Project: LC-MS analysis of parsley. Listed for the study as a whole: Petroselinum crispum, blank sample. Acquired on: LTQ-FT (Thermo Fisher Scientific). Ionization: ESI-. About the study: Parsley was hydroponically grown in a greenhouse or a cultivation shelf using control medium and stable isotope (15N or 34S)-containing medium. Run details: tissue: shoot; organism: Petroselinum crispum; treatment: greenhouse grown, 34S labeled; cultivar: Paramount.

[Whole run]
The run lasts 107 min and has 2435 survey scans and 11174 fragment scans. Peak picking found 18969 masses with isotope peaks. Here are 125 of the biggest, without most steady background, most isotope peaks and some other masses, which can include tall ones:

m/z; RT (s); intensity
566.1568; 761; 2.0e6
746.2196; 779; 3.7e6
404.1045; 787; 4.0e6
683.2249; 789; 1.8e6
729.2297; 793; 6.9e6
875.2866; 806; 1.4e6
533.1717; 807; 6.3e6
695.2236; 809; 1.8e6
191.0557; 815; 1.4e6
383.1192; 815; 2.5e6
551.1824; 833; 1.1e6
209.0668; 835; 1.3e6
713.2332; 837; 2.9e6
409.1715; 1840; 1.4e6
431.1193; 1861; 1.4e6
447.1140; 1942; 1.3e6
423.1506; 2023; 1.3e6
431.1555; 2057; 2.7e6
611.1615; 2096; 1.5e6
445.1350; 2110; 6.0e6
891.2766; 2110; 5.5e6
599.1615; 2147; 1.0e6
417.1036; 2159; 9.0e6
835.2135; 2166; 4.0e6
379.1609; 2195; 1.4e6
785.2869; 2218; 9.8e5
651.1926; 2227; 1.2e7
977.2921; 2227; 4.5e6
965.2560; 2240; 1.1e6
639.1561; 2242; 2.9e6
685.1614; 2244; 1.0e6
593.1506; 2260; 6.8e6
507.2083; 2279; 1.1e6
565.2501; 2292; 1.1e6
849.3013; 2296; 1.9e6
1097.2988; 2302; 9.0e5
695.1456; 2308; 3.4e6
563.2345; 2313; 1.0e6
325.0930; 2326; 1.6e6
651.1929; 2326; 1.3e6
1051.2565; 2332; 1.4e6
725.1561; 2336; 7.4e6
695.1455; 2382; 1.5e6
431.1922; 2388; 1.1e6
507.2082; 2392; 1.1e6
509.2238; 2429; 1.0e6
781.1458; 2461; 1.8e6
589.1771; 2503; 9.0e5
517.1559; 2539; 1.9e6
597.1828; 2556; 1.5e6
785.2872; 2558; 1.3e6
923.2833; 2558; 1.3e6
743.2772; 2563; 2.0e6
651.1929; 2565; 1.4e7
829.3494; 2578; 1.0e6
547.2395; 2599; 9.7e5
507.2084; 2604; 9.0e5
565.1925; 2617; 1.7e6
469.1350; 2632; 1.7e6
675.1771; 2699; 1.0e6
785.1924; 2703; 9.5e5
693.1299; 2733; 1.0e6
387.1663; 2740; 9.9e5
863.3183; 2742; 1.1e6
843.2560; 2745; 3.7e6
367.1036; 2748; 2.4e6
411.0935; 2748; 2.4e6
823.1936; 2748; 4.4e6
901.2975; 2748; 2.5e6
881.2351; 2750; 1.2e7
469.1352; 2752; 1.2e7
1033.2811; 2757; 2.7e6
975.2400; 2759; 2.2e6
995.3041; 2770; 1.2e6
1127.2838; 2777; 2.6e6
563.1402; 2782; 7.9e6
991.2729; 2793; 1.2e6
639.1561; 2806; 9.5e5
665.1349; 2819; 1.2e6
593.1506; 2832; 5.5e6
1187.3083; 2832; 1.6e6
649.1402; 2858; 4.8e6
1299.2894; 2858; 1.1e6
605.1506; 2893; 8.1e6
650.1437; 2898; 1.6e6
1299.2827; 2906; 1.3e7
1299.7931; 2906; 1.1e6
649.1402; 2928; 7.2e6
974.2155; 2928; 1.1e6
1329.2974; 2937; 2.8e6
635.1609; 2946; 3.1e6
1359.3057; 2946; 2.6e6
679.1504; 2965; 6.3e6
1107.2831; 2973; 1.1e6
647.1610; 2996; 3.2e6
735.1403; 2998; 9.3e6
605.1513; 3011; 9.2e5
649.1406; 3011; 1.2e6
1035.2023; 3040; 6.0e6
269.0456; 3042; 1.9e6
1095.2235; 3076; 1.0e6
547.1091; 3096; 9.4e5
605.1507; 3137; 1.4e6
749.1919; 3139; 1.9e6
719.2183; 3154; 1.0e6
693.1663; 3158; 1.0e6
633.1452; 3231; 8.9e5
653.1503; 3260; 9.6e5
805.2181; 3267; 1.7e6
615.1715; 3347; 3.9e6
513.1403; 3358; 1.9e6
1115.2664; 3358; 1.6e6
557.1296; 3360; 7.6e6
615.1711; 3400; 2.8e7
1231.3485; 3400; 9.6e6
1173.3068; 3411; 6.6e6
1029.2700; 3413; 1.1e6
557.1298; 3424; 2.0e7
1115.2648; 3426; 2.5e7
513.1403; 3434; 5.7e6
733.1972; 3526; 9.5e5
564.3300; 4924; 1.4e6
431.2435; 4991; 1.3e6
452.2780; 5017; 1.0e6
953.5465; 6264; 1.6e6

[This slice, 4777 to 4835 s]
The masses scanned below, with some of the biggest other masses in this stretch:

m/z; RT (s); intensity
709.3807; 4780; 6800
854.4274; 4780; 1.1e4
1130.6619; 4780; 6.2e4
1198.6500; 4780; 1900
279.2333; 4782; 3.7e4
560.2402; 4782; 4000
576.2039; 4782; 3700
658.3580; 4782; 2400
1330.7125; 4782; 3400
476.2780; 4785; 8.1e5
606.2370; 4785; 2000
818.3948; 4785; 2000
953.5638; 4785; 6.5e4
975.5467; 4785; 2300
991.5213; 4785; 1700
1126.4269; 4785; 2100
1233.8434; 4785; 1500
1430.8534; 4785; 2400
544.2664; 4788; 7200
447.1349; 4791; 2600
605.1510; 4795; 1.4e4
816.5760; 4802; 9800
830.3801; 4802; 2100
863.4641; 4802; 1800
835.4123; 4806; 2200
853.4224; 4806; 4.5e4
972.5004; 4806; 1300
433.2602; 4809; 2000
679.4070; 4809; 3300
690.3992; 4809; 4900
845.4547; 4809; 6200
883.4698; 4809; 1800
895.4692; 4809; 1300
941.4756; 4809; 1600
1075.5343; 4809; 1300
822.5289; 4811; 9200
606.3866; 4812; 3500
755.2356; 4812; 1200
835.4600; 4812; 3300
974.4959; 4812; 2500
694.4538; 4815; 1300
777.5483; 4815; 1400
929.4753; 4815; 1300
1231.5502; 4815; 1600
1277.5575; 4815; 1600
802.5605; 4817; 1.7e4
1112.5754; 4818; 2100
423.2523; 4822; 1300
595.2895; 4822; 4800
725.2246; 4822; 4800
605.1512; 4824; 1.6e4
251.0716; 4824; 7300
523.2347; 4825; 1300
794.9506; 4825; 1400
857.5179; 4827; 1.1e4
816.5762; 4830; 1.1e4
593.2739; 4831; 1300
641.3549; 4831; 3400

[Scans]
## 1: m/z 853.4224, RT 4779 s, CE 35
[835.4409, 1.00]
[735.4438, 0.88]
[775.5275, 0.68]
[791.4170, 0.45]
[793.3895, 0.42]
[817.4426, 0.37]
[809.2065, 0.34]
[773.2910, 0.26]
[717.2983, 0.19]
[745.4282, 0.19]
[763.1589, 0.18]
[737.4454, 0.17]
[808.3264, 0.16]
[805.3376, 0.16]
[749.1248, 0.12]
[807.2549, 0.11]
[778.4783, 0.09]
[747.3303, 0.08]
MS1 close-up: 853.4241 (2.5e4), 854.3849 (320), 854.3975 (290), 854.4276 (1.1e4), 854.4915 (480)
Tentative composition C43H65O17-. Much of the strong signal is not assigned to this ion.

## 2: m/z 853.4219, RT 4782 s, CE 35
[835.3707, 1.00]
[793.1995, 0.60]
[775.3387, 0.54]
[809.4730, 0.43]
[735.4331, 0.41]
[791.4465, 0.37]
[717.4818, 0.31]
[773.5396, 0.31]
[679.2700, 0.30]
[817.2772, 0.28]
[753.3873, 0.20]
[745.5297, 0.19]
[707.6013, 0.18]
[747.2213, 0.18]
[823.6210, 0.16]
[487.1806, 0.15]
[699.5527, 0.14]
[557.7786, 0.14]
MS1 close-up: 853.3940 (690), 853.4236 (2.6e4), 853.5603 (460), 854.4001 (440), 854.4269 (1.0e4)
Tentative composition C43H65O17-. Much of the strong signal is not assigned to this ion.

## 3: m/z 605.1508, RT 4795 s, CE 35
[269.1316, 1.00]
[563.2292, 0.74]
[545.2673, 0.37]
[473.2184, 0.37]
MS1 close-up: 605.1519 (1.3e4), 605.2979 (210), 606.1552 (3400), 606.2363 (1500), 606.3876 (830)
The ion is C28H29O15-. A better scan would help confirm this. Much of the strong signal is not assigned to this ion.

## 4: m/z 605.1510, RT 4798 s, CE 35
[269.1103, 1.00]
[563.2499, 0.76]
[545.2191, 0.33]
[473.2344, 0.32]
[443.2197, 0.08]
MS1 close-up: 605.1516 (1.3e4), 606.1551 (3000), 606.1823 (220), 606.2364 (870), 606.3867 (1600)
The ion is C28H29O15-. A better scan would help confirm this. Much of the strong signal is not assigned to this ion.

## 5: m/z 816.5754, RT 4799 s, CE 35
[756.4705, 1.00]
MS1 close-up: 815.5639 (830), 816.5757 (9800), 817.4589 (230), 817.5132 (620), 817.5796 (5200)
Tentative composition C44H83NO10P-. Much of the strong signal is not assigned to this ion.

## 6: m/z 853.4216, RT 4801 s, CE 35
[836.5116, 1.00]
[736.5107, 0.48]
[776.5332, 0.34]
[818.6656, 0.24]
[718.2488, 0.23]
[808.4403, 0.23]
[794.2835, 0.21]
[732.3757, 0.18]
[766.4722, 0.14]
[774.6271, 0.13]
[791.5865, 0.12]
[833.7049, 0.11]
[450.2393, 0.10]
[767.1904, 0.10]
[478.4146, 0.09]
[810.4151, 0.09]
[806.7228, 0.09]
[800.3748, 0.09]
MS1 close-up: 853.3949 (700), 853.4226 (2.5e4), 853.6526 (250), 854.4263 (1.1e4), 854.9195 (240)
Tentative composition C43H65O17-. A better scan would help confirm this. Much of the strong signal is not assigned to this ion.

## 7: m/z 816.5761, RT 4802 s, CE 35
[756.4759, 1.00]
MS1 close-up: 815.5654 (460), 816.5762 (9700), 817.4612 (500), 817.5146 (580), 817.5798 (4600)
The ion is C44H83NO10P-. Much of the strong signal is not assigned to this ion.

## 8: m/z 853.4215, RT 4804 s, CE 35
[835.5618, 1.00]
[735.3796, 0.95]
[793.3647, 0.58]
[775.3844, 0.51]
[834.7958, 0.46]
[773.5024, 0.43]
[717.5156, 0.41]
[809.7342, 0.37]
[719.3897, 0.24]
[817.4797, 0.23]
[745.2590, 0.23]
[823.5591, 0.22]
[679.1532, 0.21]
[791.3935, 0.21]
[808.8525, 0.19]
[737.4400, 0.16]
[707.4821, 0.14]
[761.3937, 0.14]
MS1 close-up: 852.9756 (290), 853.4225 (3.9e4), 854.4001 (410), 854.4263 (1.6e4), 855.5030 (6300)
Tentative composition C43H65O17-. Much of the strong signal is not assigned to this ion.

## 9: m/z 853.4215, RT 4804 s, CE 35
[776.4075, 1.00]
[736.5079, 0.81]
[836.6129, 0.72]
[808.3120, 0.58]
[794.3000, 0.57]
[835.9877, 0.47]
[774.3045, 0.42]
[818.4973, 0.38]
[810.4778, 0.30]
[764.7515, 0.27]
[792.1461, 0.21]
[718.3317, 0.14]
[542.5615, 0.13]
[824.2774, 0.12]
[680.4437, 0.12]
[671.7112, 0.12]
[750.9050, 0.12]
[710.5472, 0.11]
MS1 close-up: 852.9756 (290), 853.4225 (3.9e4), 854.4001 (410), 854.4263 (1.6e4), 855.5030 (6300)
Tentative composition C43H65O17-. Much of the strong signal is not assigned to this ion.

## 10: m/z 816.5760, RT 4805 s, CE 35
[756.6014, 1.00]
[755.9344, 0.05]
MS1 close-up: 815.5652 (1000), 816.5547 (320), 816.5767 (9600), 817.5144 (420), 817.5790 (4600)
The ion is C44H83NO10P-.

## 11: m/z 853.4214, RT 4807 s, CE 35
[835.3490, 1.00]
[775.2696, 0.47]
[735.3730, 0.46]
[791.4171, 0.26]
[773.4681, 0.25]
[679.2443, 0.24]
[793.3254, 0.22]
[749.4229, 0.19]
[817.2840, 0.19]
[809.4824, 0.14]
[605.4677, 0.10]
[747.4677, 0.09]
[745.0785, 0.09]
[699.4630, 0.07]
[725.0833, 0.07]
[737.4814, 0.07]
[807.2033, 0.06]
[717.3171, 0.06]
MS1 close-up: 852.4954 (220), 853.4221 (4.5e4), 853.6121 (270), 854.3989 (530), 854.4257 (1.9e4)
Tentative composition C43H65O17-. A better scan would help confirm this. Much of the strong signal is not assigned to this ion.

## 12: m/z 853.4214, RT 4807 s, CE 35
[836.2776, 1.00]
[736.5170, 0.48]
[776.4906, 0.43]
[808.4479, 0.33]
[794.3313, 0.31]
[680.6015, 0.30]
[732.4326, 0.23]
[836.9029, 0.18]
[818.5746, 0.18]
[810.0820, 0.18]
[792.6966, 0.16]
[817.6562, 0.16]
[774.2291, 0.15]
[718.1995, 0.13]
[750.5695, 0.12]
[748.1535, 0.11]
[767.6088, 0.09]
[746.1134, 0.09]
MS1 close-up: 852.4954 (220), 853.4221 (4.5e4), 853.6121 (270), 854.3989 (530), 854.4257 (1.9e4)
Tentative composition C43H65O17-. Much of the strong signal is not assigned to this ion.

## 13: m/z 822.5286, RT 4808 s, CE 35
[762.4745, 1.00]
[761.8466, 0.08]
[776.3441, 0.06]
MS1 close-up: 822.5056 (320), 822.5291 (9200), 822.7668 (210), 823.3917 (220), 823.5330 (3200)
Tentatively the lipid PC 36:6 (C44H76NO8P, [M+HCOO]-).
Fragment ions: m/z 762.4745 C42H69NO9P- loss of C3H8O

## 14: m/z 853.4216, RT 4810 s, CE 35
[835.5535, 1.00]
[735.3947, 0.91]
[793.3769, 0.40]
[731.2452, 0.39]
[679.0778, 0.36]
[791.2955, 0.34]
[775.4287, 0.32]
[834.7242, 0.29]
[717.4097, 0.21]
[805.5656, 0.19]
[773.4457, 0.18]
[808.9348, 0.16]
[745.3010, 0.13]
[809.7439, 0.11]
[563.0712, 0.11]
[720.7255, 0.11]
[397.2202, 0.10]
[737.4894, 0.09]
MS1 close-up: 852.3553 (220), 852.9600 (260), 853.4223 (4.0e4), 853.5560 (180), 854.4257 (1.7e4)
Tentative composition C43H65O17-. Much of the strong signal is not assigned to this ion.

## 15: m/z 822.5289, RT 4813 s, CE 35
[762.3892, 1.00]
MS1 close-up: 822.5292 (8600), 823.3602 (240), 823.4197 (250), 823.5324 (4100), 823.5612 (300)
Tentative composition C45H77NO10P-. Much of the strong signal is not assigned to this ion.

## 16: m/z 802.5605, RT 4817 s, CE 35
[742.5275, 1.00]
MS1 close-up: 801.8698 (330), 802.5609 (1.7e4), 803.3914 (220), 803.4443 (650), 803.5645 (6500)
Tentatively the lipid PC 34:2 (C42H80NO8P, [M+HCOO]-). Much of the strong signal is not assigned to this ion.

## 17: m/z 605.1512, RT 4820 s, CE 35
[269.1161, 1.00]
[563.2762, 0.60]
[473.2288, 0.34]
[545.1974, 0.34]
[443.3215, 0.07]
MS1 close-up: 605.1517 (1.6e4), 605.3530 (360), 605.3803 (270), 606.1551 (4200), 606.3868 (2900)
The ion is C28H29O15-. A better scan would help confirm this. Much of the strong signal is not assigned to this ion.

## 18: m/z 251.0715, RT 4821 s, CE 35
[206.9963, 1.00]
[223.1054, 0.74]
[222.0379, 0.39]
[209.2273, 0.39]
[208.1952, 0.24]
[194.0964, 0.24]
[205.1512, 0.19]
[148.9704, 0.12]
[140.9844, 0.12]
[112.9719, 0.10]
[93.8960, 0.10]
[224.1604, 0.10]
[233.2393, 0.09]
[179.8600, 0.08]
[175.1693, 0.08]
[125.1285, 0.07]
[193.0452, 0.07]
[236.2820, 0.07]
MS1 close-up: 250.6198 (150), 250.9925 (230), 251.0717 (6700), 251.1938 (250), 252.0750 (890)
Tentative composition C16H11O3-. A better scan would help confirm this.

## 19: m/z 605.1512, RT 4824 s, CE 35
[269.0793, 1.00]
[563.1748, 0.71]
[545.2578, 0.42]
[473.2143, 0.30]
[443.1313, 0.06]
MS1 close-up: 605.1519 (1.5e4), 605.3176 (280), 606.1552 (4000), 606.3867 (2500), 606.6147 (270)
The ion is C28H29O15-. A better scan would help confirm this. Much of the strong signal is not assigned to this ion.

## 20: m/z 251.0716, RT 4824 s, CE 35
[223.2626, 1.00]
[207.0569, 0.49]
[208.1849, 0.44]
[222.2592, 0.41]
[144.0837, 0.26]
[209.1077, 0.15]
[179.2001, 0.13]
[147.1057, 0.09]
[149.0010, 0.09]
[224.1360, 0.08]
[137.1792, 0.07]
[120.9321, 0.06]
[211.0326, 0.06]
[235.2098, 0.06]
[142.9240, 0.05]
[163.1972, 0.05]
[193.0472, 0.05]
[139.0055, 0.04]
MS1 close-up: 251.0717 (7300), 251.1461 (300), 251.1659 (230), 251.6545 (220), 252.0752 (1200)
Tentative composition C16H11O3-. A better scan would help confirm this.

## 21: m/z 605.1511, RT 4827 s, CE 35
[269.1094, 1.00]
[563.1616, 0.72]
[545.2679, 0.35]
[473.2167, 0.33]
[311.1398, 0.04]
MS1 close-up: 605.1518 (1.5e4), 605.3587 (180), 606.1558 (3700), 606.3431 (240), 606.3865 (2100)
The ion is C28H29O15-. A better scan would help confirm this. Much of the strong signal is not assigned to this ion.

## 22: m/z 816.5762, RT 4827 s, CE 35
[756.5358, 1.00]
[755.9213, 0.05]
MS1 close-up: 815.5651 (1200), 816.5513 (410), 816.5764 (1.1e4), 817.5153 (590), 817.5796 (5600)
Tentative composition C44H83NO10P-.

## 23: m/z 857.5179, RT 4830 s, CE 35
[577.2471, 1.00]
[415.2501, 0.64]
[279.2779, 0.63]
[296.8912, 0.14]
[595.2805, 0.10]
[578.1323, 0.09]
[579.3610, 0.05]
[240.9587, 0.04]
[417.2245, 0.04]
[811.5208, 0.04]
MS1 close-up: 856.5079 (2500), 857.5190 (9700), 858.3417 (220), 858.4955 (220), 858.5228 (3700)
Tentative composition C45H78O13P-. A better scan would help confirm this.

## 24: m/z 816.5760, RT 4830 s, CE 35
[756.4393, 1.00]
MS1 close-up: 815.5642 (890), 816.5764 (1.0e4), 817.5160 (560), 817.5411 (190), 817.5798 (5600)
Tentative composition C44H83NO10P-. Much of the strong signal is not assigned to this ion.

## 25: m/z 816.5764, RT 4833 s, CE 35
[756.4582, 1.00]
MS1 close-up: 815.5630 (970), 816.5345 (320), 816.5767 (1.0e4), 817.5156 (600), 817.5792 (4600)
Tentative composition C44H83NO10P-. Much of the strong signal is not assigned to this ion.

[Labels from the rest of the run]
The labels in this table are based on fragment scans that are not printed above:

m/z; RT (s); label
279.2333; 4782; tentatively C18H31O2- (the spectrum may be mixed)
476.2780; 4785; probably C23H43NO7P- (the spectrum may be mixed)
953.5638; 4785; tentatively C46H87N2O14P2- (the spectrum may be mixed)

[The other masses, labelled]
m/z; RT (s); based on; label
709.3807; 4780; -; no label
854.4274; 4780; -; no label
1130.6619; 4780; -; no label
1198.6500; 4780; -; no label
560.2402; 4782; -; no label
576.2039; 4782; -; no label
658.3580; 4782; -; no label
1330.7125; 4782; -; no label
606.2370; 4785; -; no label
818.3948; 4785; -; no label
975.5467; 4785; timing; probably [2M+Na-2H]- of the molecule that gives 476.2780 (C23H44NO7P)
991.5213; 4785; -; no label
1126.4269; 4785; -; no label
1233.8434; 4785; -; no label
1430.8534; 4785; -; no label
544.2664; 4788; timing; probably [M-H+HCOONa]- of the molecule that gives 476.2780 (C23H44NO7P)
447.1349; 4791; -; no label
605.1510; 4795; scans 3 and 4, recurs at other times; probably C28H29O15- (the spectrum may be mixed) (perhaps background, or a peak's tail)
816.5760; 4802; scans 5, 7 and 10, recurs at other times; tentatively C44H83NO10P- (the spectrum may be mixed) (perhaps background, or a peak's tail)
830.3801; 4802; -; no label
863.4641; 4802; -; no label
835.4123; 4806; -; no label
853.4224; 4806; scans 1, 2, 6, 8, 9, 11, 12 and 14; tentatively C43H65O17- (the spectrum may be mixed)
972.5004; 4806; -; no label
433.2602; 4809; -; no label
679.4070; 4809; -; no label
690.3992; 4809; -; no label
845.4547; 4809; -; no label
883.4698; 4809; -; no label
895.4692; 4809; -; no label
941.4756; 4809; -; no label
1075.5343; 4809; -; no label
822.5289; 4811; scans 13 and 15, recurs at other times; tentatively PC 36:6, C44H76NO8P [M+HCOO]- (perhaps background, or a peak's tail)
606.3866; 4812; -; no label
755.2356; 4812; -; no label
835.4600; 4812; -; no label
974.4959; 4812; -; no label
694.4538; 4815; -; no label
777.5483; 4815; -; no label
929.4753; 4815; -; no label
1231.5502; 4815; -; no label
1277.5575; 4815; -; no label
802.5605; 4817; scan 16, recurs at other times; tentatively PC 34:2, C42H80NO8P [M+HCOO]- (the spectrum may be mixed) (perhaps background, or a peak's tail)
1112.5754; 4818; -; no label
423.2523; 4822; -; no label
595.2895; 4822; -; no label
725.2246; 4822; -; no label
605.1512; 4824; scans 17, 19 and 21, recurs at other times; probably C28H29O15- (the spectrum may be mixed) (perhaps background, or a peak's tail)
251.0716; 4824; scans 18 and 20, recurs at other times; tentatively C16H11O3- (perhaps background, or a peak's tail)
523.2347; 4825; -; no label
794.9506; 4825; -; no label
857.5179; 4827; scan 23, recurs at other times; tentatively C45H78O13P- (perhaps background, or a peak's tail)
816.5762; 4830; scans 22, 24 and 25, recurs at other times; tentatively C44H83NO10P- (perhaps background, or a peak's tail)
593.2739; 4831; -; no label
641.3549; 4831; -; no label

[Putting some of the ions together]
- At 4785 s, 3 masses probably come from one molecule, C23H44NO7P: 476.2780 [M-H]-, 544.2664 [M-H+HCOONa]- and 975.5467 [2M+Na-2H]-.